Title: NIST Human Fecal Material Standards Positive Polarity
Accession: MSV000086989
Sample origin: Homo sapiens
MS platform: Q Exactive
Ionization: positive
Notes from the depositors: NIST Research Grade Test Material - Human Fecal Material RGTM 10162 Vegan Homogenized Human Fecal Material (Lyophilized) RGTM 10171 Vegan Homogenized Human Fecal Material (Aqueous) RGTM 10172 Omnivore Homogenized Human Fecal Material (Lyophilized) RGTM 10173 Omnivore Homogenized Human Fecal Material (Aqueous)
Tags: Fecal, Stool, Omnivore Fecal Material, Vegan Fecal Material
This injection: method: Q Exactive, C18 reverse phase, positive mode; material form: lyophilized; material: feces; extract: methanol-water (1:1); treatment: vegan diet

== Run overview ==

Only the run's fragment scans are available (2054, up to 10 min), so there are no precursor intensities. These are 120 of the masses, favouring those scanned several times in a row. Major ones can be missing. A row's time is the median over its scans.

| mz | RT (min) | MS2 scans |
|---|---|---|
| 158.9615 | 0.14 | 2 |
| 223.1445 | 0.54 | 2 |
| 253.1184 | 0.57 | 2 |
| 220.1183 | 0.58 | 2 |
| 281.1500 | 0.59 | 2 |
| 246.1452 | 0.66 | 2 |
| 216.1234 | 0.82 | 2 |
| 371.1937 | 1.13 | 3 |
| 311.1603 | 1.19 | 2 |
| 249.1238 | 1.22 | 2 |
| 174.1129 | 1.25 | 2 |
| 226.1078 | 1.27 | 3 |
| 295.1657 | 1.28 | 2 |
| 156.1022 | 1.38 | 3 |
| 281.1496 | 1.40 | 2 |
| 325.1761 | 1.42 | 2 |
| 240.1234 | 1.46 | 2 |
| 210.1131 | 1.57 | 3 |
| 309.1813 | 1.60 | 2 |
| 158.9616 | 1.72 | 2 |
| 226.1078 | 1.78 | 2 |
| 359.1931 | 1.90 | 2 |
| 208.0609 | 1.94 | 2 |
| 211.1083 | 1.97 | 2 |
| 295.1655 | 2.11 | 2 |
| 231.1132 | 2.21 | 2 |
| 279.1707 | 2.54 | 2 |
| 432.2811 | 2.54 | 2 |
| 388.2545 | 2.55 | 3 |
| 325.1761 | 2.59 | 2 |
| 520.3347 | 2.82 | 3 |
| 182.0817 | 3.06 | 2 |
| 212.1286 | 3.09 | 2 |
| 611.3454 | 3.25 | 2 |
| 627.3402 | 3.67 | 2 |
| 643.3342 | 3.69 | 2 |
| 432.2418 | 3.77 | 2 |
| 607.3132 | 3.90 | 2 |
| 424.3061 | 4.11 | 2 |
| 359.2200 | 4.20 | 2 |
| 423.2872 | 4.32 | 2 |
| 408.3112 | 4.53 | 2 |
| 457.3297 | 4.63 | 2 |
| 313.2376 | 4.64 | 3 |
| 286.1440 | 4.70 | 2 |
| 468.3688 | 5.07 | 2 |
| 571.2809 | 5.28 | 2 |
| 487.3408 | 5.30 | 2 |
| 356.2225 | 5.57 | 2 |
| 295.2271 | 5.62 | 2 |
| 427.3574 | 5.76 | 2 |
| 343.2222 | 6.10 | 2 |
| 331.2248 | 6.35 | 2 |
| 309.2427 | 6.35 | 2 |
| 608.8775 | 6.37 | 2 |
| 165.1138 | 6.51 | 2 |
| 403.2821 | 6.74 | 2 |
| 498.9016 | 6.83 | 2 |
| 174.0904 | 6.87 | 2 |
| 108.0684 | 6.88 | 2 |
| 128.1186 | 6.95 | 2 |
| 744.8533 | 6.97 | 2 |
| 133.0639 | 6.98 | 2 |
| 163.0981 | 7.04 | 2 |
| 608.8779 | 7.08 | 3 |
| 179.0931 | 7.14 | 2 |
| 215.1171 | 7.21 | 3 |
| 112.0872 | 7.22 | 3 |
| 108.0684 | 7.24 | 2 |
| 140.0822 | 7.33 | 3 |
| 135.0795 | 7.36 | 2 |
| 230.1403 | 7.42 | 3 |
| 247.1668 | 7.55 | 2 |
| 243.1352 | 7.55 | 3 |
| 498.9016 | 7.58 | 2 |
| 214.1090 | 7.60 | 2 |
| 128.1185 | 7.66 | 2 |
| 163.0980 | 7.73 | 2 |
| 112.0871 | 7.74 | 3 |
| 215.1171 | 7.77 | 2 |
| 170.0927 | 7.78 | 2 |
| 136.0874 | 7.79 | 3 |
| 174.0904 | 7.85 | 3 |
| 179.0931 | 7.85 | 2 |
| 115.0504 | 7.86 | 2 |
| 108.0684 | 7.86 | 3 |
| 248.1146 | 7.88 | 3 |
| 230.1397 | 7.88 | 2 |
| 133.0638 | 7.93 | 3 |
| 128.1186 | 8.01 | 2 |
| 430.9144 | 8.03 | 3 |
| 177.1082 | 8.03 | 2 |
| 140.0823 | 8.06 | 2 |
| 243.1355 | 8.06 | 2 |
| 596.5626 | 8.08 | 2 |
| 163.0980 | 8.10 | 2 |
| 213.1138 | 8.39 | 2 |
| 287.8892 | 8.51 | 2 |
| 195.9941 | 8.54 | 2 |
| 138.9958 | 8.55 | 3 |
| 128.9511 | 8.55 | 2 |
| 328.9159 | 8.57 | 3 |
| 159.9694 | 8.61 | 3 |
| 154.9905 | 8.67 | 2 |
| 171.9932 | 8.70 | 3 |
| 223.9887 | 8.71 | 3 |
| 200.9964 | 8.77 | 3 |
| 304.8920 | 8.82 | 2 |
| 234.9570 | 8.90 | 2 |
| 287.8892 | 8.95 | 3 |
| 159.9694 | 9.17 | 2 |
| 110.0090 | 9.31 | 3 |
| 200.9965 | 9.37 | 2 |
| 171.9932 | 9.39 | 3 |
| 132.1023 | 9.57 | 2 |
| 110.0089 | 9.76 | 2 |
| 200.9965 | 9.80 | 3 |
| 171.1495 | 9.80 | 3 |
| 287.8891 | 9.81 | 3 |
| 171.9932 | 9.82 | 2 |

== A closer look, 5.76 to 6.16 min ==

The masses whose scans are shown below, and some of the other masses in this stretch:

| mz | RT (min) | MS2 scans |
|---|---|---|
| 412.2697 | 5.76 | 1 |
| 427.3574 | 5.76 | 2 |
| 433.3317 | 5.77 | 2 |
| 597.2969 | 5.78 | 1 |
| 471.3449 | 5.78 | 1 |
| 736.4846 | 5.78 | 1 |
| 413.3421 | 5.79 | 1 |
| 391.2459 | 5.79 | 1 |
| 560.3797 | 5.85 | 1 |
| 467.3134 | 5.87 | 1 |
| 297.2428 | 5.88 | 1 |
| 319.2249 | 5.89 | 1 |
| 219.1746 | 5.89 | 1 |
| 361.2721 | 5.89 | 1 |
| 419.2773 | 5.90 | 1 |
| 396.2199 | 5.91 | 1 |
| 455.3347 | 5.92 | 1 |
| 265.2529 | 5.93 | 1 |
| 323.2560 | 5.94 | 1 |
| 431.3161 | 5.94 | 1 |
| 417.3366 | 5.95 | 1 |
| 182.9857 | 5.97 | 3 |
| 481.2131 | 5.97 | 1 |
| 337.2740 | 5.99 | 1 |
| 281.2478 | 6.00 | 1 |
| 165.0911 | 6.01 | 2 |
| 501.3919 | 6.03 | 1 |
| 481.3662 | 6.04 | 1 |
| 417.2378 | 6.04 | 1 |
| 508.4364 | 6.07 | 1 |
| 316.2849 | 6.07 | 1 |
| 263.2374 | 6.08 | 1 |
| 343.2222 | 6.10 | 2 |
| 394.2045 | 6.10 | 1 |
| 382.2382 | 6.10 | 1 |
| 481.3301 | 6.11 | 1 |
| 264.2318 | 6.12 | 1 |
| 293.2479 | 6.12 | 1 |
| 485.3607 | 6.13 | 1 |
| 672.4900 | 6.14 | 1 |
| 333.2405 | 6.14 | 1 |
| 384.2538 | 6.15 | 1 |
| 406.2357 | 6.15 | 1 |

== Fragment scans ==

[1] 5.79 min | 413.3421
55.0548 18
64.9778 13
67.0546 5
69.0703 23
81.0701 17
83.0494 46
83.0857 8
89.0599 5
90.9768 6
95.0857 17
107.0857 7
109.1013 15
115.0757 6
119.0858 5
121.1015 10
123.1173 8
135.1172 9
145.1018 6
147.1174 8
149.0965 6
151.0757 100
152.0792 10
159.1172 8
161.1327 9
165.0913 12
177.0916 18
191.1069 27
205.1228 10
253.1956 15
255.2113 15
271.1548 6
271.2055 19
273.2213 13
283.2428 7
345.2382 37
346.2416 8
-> Tentative composition C28H45O2+. (p = 0.86).
Annotated peaks:
- 55.0548 C4H7+
- 67.0546 C5H7+
- 69.0703 C5H9+
- 81.0701 C6H9+
- 83.0494 C5H7O+
- 83.0857 C6H11+
- 95.0857 C7H11+
- 107.0857 C8H11+
- 109.1013 C8H13+
- 115.0757 C6H11O2+
- 119.0858 C9H11+
- 121.1015 C9H13+
- 123.1173 C9H15+
- 135.1172 C10H15+
- 145.1018 C11H13+
- 147.1174 C11H15+
- 149.0965 C10H13O+
- 151.0757 C9H11O2+
- 159.1172 C12H15+
- 161.1327 C12H17+
- 165.0913 C10H13O2+
- 177.0916 C11H13O2+
- 191.1069 C12H15O2+
- 205.1228 C13H17O2+
- 253.1956 C19H25+
- 255.2113 C19H27+
- 271.2055 C19H27O+
- 273.2213 C19H29O+
- 283.2428 C21H31+

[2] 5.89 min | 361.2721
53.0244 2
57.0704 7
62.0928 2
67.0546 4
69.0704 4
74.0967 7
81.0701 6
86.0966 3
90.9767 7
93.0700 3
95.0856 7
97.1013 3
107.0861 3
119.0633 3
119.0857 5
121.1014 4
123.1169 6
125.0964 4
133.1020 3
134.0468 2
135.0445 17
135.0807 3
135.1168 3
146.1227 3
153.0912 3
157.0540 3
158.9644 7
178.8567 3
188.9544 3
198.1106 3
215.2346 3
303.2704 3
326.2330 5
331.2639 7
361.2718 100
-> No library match. Formula: undetermined. Low-mass fragments fit 135.1168 C10H15+, 135.0807 C9H11O+, 134.0468 C5H4N5+, 133.1020 C10H13+, 125.0964 C8H13O+, 123.1169 C9H15+, 121.1014 C9H13+, 119.0857 C9H11+, 107.0861 C8H11+, 97.1013 C7H13+, 95.0856 C7H11+, 93.0700 C7H9+, 86.0966 C5H12N+, 81.0701 C6H9+, 74.0967 C4H12N+, 69.0704 C5H9+, 67.0546 C5H7+, 57.0704 C4H9+. Often a marker: 86.0966 (leucine or isoleucine immonium); isomers are possible.

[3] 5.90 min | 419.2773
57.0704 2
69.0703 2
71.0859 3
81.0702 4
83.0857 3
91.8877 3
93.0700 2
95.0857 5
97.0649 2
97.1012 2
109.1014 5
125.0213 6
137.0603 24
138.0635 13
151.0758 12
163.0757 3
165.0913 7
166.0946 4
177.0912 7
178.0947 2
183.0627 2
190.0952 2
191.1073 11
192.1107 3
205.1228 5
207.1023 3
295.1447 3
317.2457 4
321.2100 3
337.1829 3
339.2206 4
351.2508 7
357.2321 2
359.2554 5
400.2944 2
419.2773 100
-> Tentative composition C23H40NaO5+. A better scan would help confirm this. (p = 0.76).
Annotated peaks:
- 57.0704 C4H9+
- 69.0703 C5H9+
- 71.0859 C5H11+
- 81.0702 C6H9+
- 83.0857 C6H11+
- 93.0700 C7H9+
- 95.0857 C7H11+
- 97.0649 C6H9O+
- 97.1012 C7H13+
- 109.1014 C8H13+
- 125.0213 C4H6NaO3+
- 137.0603 C8H9O2+
- 151.0758 C9H11O2+
- 163.0757 C10H11O2+
- 165.0913 C10H13O2+
- 177.0912 C11H13O2+
- 183.0627 C7H12NaO4+
- 191.1073 C12H15O2+
- 205.1228 C13H17O2+
- 207.1023 C12H15O3+
- 317.2457 C19H34NaO2+
- 351.2508 C19H36NaO4+ (C4H4O lost)
- 359.2554 C21H36NaO3+ (C2H4O2 lost)
- 419.2773 C23H40NaO5+ precursor

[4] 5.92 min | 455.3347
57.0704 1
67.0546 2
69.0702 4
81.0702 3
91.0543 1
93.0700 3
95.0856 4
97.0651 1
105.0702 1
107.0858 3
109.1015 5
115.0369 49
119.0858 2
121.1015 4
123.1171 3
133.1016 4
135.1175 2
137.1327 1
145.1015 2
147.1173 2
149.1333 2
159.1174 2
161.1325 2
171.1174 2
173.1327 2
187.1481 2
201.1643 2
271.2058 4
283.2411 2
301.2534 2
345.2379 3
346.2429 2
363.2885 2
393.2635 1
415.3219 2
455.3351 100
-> Likely formula C24H48O6 ([M+Na]+, ion C24H48NaO6+). (p = 0.92). Class: Fatty Acyls. A better scan would help confirm this.
Annotated peaks:
- 67.0546 C5H7+
- 69.0702 C5H9+
- 81.0702 C6H9+
- 93.0700 C7H9+
- 95.0856 C7H11+
- 107.0858 C8H11+
- 109.1015 C8H13+
- 115.0369 C3H8NaO3+
- 121.1015 C9H13+
- 123.1171 C9H15+
- 133.1016 C10H13+
- 135.1175 C10H15+
- 145.1015 C11H13+
- 147.1173 C11H15+
- 159.1174 C12H15+
- 161.1325 C12H17+
- 301.2534 C21H33O+
- 455.3351 C24H48NaO6+ precursor

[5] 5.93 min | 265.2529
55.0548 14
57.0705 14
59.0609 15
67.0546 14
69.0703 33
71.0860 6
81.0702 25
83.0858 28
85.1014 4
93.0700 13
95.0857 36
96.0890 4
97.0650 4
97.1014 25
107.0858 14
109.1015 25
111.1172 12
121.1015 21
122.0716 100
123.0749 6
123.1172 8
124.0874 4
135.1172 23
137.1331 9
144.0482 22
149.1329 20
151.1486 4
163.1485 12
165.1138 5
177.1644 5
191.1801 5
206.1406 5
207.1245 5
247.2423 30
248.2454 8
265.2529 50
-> Ion formula C18H33O+; adduct and structure open. (p = 1.00).
Annotated peaks:
- 55.0548 C4H7+
- 57.0705 C4H9+
- 67.0546 C5H7+
- 69.0703 C5H9+
- 71.0860 C5H11+
- 81.0702 C6H9+
- 83.0858 C6H11+
- 93.0700 C7H9+
- 95.0857 C7H11+
- 97.0650 C6H9O+
- 97.1014 C7H13+
- 107.0858 C8H11+
- 109.1015 C8H13+
- 111.1172 C8H15+
- 121.1015 C9H13+
- 123.1172 C9H15+
- 135.1172 C10H15+
- 137.1331 C10H17+
- 149.1329 C11H17+
- 163.1485 C12H19+
- 177.1644 C13H21+ (C5H12O lost)
- 191.1801 C14H23+ (C4H10O lost)
- 247.2423 C18H31+ (H2O lost)
- 265.2529 C18H33O+ precursor

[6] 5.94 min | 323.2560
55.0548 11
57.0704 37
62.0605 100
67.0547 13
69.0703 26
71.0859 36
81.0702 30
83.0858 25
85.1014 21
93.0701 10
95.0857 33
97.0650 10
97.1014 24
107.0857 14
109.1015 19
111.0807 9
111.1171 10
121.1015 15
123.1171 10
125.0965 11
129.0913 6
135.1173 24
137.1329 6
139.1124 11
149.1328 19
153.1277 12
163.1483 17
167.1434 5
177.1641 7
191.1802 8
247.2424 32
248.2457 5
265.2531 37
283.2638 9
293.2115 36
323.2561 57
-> Likely formula C18H36O3 ([M+Na]+, ion C18H36NaO3+). (p = 0.92). Class: Fatty Acyls. This ion alone may not settle the call.
Annotated peaks:
- 55.0548 C4H7+
- 57.0704 C4H9+
- 67.0547 C5H7+
- 69.0703 C5H9+
- 71.0859 C5H11+
- 81.0702 C6H9+
- 83.0858 C6H11+
- 85.1014 C6H13+
- 93.0701 C7H9+
- 95.0857 C7H11+
- 97.0650 C6H9O+
- 97.1014 C7H13+
- 107.0857 C8H11+
- 109.1015 C8H13+
- 111.0807 C7H11O+
- 111.1171 C8H15+
- 121.1015 C9H13+
- 123.1171 C9H15+
- 125.0965 C8H13O+
- 129.0913 C7H13O2+
- 135.1173 C10H15+
- 137.1329 C10H17+
- 139.1124 C9H15O+
- 149.1328 C11H17+
- 153.1277 C10H17O+
- 163.1483 C12H19+
- 167.1434 C11H19O+
- 177.1641 C13H21+
- 247.2424 C18H31+
- 265.2531 C18H33O+
- 283.2638 C18H35O2+ (HNaO lost)
- 323.2561 C18H36NaO3+ precursor

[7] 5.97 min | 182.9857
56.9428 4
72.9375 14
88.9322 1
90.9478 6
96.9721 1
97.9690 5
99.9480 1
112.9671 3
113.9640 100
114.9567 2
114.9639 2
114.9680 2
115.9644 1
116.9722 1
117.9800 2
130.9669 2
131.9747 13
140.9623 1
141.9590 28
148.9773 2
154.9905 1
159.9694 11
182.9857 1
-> Likely inorganic or metal-containing ion. (p = 0.80)

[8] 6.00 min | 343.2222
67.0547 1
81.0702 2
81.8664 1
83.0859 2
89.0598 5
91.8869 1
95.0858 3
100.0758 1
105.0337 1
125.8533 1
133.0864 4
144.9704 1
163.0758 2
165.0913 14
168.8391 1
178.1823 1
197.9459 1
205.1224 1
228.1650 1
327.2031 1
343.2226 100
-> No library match. Formula candidates: C17H31N2O5+ 0.10. Low-mass fragments fit 133.0864 C6H13O3+, 100.0758 C5H10NO+, 95.0858 C7H11+, 89.0598 C4H9O2+, 83.0859 C6H11+, 81.0702 C6H9+, 67.0547 C5H7+. Often a marker: 133.0864 (polyethylene glycol unit), 89.0598 (polyethylene glycol unit); isomers are possible.

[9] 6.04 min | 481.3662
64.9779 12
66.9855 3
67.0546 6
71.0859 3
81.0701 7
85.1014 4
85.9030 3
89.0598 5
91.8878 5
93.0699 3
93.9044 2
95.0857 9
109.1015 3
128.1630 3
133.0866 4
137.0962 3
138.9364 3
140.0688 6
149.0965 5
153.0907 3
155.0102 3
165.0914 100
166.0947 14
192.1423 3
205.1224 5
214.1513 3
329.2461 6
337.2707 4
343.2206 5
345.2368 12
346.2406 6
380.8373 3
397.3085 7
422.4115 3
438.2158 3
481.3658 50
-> Tentative composition C30H50NaO3+. (p = 0.57).
Possible structures for C30H50O3 [M+Na]+ (probability):
- CC(=O)C(C)CCCC(C)CCCC(C)CCCC1(C)CCc2c(C)c(O)c(C)c(C)c2O1 0.23
- CC(=O)Oc1c(C)c(C)c2c(c1C)CCC(CCCC(C)CCCC(C)CCCC(C)C)O2 0.09
- CC(=O)Oc1cc2c(c(C)c1C)OC(C)(CCCC(C)CCCC(C)CCCC(C)C)CC2 0.07
- Cc1c(C)c2c(c(C)c1O)CCC(C)(C(=O)CCCC(C)CCCC(C)CCCC(C)C)O2 (in silico) 0.03
- none of these 0.58
Annotated peaks:
- 67.0546 C5H7+
- 81.0701 C6H9+
- 95.0857 C7H11+
- 149.0965 C10H13O+
- 165.0914 C10H13O2+
- 205.1224 C13H17O2+
- 329.2461 C20H34NaO2+
- 397.3085 C25H42NaO2+ (C5H8O lost)
- 481.3658 C30H50NaO3+ precursor

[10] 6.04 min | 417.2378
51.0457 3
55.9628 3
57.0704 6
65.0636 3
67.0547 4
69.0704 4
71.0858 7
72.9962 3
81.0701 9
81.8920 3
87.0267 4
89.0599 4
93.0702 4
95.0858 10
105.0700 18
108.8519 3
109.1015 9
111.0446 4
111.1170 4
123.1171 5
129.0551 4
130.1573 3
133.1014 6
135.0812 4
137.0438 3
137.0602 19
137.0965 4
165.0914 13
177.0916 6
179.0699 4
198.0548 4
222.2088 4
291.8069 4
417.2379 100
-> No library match. Formula candidates: C23H33N2O5+ 0.10. Low-mass fragments fit 137.0965 C9H13O+, 137.0602 C8H9O2+, 135.0812 C9H11O+, 133.1014 C10H13+, 129.0551 C6H9O3+, 123.1171 C9H15+, 111.1170 C8H15+, 111.0446 C6H7O2+, 109.1015 C8H13+, 105.0700 C8H9+, 95.0858 C7H11+, 93.0702 C7H9+, 89.0599 C4H9O2+, 81.0701 C6H9+, 71.0858 C5H11+, 69.0704 C5H9+, 67.0547 C5H7+, 57.0704 C4H9+. Often a marker: 89.0599 (polyethylene glycol unit); isomers are possible.

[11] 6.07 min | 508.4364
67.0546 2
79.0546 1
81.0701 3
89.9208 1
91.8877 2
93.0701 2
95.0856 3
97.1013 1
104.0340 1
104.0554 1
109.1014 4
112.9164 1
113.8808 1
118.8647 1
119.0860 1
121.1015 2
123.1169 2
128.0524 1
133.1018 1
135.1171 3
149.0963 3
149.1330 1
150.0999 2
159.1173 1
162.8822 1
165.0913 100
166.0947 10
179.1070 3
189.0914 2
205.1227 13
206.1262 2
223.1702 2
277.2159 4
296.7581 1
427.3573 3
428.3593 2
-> Tentative composition C31H58NO4+. A better scan would help confirm this. (p = 0.72).
Annotated peaks:
- 109.1014 C8H13+
- 165.0913 C10H13O2+
- 205.1227 C13H17O2+

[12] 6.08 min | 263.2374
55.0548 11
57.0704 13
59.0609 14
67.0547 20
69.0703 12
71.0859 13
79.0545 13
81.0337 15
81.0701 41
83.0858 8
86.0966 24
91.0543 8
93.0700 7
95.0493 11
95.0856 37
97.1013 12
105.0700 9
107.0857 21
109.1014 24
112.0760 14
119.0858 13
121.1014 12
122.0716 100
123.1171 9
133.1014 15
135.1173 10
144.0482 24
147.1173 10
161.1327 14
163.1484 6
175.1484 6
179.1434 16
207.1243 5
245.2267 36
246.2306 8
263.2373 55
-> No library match. Formula: undetermined. Losses from the precursor: H2O to 245.2267. Low-mass fragments fit 163.1484 C12H19+, 161.1327 C12H17+, 147.1173 C11H15+, 135.1173 C10H15+, 133.1014 C10H13+, 123.1171 C9H15+, 121.1014 C9H13+, 119.0858 C9H11+, 109.1014 C8H13+, 107.0857 C8H11+, 105.0700 C8H9+, 97.1013 C7H13+, 95.0856 C7H11+, 95.0493 C6H7O+, 93.0700 C7H9+, 91.0543 C7H7+, 83.0858 C6H11+, 81.0701 C6H9+, 81.0337 C5H5O+, 79.0545 C6H7+, 71.0859 C5H11+, 69.0703 C5H9+, 67.0547 C5H7+, 59.0609 C2H7N2+, 57.0704 C4H9+, 55.0548 C4H7+.

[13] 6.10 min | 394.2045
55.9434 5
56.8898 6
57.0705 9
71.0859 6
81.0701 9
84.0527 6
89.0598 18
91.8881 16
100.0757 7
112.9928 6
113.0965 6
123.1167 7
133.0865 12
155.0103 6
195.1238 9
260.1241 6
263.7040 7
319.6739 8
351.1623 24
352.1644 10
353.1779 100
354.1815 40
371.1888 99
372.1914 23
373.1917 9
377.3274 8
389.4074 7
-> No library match. Formula: undetermined. Low-mass fragments fit 133.0865 C6H13O3+, 123.1167 C9H15+, 113.0965 C7H13O+, 100.0757 C5H10NO+, 89.0598 C4H9O2+, 81.0701 C6H9+, 71.0859 C5H11+, 57.0705 C4H9+. Often a marker: 89.0598 (polyethylene glycol unit); isomers are possible.

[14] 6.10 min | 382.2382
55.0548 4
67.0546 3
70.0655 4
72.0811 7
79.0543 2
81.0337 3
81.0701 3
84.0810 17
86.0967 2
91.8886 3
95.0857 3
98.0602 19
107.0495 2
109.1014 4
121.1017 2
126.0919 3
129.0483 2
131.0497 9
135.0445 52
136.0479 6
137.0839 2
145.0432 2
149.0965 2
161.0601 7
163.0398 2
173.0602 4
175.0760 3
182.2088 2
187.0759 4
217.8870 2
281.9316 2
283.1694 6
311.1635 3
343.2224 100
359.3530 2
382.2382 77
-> Likely formula C24H31NO3 ([M+H]+, ion C24H32NO3+).

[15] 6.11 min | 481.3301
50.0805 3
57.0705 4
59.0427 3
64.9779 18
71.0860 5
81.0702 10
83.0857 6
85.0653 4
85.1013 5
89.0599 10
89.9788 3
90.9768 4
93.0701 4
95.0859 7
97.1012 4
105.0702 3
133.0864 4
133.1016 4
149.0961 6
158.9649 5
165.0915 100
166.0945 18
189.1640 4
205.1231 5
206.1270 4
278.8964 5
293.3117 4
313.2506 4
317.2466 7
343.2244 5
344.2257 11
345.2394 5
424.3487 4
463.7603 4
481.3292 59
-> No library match. Formula: undetermined. Low-mass fragments fit 165.0915 C10H13O2+, 149.0961 C10H13O+, 95.0859 C7H11+, 89.0599 C4H9O2+, 83.0857 C6H11+, 81.0702 C6H9+, 71.0860 C5H11+.

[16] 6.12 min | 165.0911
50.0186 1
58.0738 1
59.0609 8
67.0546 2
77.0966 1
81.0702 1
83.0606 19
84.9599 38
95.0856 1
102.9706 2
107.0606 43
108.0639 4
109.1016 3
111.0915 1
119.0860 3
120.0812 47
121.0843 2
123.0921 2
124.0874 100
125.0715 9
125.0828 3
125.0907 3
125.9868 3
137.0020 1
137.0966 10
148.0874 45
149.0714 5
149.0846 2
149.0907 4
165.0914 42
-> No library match. Formula: undetermined. Low-mass fragments fit 148.0874 C8H10N3+, 137.0966 C9H13O+, 125.0715 C6H9N2O+, 124.0874 C6H10N3+, 120.0812 C8H10N+, 107.0606 C6H7N2+, 59.0609 C2H7N2+. Often a marker: 120.0812 (phenylalanine immonium); isomers are possible.

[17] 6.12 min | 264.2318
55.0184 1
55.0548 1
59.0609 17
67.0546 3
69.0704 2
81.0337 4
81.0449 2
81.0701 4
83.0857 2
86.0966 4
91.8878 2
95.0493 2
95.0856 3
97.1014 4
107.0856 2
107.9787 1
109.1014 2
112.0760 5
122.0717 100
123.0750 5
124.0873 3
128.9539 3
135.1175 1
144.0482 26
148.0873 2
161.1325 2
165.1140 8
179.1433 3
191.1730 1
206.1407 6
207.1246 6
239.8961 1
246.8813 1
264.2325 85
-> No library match. Formula: undetermined. Low-mass fragments fit 59.0609 C2H7N2+.

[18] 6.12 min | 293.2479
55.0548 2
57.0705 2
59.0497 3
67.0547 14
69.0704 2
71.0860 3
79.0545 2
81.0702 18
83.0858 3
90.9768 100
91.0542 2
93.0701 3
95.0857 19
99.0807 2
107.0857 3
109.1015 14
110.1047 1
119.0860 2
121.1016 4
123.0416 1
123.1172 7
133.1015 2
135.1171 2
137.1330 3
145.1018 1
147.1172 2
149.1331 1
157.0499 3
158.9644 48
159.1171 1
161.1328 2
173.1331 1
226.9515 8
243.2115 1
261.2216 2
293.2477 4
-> Ion formula C19H33O2+; adduct and structure open. Much of the strong signal is not assigned to this ion.

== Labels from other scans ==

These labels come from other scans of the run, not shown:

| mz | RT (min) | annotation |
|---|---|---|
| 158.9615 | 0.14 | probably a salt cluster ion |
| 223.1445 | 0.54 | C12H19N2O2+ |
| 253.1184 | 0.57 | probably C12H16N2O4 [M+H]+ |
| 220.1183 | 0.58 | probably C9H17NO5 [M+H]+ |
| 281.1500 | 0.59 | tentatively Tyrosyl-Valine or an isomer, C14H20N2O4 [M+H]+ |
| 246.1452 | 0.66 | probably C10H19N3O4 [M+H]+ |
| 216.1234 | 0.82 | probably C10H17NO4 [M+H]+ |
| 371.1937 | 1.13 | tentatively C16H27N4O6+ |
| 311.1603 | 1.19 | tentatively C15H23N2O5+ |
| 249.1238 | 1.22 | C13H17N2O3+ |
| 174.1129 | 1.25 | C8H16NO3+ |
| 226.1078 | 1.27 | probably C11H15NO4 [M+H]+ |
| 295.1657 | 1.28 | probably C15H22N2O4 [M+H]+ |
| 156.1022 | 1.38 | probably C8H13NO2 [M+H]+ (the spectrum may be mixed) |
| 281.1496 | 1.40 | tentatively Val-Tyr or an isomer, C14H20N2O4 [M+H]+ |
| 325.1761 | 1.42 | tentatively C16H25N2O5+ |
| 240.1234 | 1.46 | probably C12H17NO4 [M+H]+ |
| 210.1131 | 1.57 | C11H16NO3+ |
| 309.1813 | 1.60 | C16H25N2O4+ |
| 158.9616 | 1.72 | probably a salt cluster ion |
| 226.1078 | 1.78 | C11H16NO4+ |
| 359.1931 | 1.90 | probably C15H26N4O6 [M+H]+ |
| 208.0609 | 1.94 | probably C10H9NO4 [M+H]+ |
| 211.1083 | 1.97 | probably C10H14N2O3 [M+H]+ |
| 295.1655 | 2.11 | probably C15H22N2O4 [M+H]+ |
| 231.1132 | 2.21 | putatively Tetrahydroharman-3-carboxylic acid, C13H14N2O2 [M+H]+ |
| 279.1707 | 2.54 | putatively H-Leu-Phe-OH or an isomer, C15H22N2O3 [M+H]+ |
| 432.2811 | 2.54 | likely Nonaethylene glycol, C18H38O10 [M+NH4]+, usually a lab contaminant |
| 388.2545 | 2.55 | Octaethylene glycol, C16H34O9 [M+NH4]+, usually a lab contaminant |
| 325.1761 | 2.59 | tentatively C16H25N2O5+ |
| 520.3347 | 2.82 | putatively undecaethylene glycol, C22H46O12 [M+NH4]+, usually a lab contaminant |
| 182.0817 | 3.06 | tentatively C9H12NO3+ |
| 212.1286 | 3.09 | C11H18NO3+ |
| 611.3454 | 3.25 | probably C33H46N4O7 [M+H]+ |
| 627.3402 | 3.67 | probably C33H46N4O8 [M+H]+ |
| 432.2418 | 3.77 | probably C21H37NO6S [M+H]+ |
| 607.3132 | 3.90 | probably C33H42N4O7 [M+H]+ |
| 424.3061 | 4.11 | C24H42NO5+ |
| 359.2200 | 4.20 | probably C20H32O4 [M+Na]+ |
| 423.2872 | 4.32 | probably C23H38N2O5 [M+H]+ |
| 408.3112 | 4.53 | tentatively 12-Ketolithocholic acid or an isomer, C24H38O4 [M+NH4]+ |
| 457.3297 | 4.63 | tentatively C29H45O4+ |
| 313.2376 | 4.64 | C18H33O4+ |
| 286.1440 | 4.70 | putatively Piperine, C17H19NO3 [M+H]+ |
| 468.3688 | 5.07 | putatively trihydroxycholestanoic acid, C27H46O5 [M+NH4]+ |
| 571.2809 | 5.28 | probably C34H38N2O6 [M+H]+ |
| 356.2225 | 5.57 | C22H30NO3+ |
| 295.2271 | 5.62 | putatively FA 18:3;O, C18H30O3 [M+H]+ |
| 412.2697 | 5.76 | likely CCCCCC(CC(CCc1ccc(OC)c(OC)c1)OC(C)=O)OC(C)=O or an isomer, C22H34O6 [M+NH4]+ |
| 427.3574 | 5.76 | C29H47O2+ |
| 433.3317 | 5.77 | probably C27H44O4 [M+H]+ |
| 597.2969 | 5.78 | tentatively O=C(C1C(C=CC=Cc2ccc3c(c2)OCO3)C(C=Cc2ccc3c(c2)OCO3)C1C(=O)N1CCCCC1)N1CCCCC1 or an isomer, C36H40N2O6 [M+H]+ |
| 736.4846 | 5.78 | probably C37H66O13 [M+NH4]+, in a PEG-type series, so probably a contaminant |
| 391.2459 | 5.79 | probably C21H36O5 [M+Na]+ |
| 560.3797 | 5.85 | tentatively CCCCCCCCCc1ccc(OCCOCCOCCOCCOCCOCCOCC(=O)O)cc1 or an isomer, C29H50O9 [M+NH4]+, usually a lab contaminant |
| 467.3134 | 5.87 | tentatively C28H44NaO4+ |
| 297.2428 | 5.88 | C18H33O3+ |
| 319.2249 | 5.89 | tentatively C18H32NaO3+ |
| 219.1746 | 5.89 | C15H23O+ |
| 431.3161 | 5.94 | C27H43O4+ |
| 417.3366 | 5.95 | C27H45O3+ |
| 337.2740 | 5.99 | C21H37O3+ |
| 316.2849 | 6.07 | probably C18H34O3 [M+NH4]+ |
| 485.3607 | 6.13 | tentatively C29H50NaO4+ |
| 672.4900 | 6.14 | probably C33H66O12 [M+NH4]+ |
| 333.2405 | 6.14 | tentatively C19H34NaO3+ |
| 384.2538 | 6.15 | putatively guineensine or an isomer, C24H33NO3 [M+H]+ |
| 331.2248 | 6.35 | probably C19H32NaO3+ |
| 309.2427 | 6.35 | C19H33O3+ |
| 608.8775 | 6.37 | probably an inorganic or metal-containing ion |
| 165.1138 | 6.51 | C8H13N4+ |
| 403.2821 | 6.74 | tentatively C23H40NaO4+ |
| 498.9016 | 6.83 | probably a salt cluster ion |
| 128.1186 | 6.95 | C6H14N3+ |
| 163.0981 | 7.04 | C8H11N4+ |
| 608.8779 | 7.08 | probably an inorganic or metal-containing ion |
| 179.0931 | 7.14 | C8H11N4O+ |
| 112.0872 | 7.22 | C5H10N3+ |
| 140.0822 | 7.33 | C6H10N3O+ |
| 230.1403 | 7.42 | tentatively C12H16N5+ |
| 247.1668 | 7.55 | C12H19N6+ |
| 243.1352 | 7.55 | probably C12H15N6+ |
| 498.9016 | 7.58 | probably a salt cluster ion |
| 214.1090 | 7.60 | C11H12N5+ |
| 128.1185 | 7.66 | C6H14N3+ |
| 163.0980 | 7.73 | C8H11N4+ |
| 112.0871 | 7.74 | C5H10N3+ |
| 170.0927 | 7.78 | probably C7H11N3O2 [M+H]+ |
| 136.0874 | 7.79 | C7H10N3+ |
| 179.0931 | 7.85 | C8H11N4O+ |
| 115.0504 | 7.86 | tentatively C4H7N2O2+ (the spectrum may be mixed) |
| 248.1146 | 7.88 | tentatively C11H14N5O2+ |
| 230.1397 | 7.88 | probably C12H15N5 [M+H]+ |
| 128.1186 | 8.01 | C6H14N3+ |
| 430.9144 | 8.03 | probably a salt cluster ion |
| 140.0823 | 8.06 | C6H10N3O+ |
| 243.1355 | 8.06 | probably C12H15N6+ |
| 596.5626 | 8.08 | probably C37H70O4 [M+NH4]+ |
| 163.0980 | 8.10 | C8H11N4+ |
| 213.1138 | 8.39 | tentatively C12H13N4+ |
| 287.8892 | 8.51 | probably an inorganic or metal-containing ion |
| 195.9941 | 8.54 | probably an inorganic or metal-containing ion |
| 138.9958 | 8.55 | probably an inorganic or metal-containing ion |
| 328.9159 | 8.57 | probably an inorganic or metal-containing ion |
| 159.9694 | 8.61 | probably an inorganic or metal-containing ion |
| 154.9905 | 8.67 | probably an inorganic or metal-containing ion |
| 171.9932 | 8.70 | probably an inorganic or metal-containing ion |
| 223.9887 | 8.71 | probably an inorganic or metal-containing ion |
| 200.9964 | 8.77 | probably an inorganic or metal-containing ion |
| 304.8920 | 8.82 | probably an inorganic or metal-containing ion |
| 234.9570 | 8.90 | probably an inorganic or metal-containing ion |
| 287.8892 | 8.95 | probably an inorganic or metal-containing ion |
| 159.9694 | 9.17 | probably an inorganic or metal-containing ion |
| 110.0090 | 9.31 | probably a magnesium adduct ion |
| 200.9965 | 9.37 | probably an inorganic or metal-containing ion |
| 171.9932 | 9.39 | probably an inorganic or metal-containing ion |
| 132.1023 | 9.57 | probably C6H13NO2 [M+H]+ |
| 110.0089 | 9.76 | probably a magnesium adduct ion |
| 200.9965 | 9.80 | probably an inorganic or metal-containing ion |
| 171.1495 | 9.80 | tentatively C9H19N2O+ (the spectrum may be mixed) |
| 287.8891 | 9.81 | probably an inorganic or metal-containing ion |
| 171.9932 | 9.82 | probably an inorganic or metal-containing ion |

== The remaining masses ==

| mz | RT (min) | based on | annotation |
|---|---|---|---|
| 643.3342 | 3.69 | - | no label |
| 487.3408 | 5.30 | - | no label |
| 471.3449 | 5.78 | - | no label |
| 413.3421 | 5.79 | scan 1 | tentatively C28H45O2+ |
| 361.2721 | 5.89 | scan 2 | no label |
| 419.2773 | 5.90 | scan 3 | tentatively C23H40NaO5+ |
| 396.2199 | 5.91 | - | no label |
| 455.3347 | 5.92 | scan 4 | probably C24H48O6 [M+Na]+ |
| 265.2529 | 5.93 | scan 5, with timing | probably [M+H-2H2O]+ of the molecule that gives 323.2560 (C18H36O3) |
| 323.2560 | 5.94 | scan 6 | probably C18H36O3 [M+Na]+ |
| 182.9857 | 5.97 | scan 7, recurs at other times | probably an inorganic or metal-containing ion (perhaps background, or a peak's tail) |
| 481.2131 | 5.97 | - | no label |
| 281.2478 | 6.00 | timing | probably [M+H-H2O]+ of the molecule that gives 316.2849 (C18H34O3) |
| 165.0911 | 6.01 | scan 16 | no label |
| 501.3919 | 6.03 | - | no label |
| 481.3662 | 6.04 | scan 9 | tentatively C30H50NaO3+ |
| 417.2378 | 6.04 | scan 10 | no label |
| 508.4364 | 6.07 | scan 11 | tentatively C31H58NO4+ |
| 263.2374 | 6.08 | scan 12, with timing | probably [M+H-2H2O]+ of the molecule that gives 316.2849 (C18H34O3) |
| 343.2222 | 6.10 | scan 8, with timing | probably [M+2Na-H]+ of the molecule that gives 316.2849 (C18H34O3) |
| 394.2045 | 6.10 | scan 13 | no label |
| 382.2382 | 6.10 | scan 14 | probably C24H31NO3 [M+H]+ |
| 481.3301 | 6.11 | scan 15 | no label |
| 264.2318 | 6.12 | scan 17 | no label |
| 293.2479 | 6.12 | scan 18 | probably C19H33O2+ (the spectrum may be mixed) |
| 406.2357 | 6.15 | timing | probably [M+Na]+ of the molecule that gives 384.2538 (putatively guineensine or an isomer) |
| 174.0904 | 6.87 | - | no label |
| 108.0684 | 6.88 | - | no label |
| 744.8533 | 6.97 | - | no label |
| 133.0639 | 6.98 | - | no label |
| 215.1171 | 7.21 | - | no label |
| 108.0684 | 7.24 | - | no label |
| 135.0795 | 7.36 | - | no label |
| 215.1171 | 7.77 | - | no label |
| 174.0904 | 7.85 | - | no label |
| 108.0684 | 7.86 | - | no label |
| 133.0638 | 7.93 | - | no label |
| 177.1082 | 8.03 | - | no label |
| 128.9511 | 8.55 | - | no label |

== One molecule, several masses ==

- At 5.94 min, 2 masses probably come from one molecule, C18H36O3: 323.2560 [M+Na]+ and 265.2529 [M+H-2H2O]+.
- At 6.07 min, 4 masses probably come from one molecule, C18H34O3: 316.2849 [M+NH4]+, 281.2478 [M+H-H2O]+, 263.2374 [M+H-2H2O]+ and 343.2222 [M+2Na-H]+.
- At 6.15 min, 2 masses probably come from one molecule, putatively guineensine or an isomer (C24H33NO3): 384.2538 [M+H]+ and 406.2357 [M+Na]+.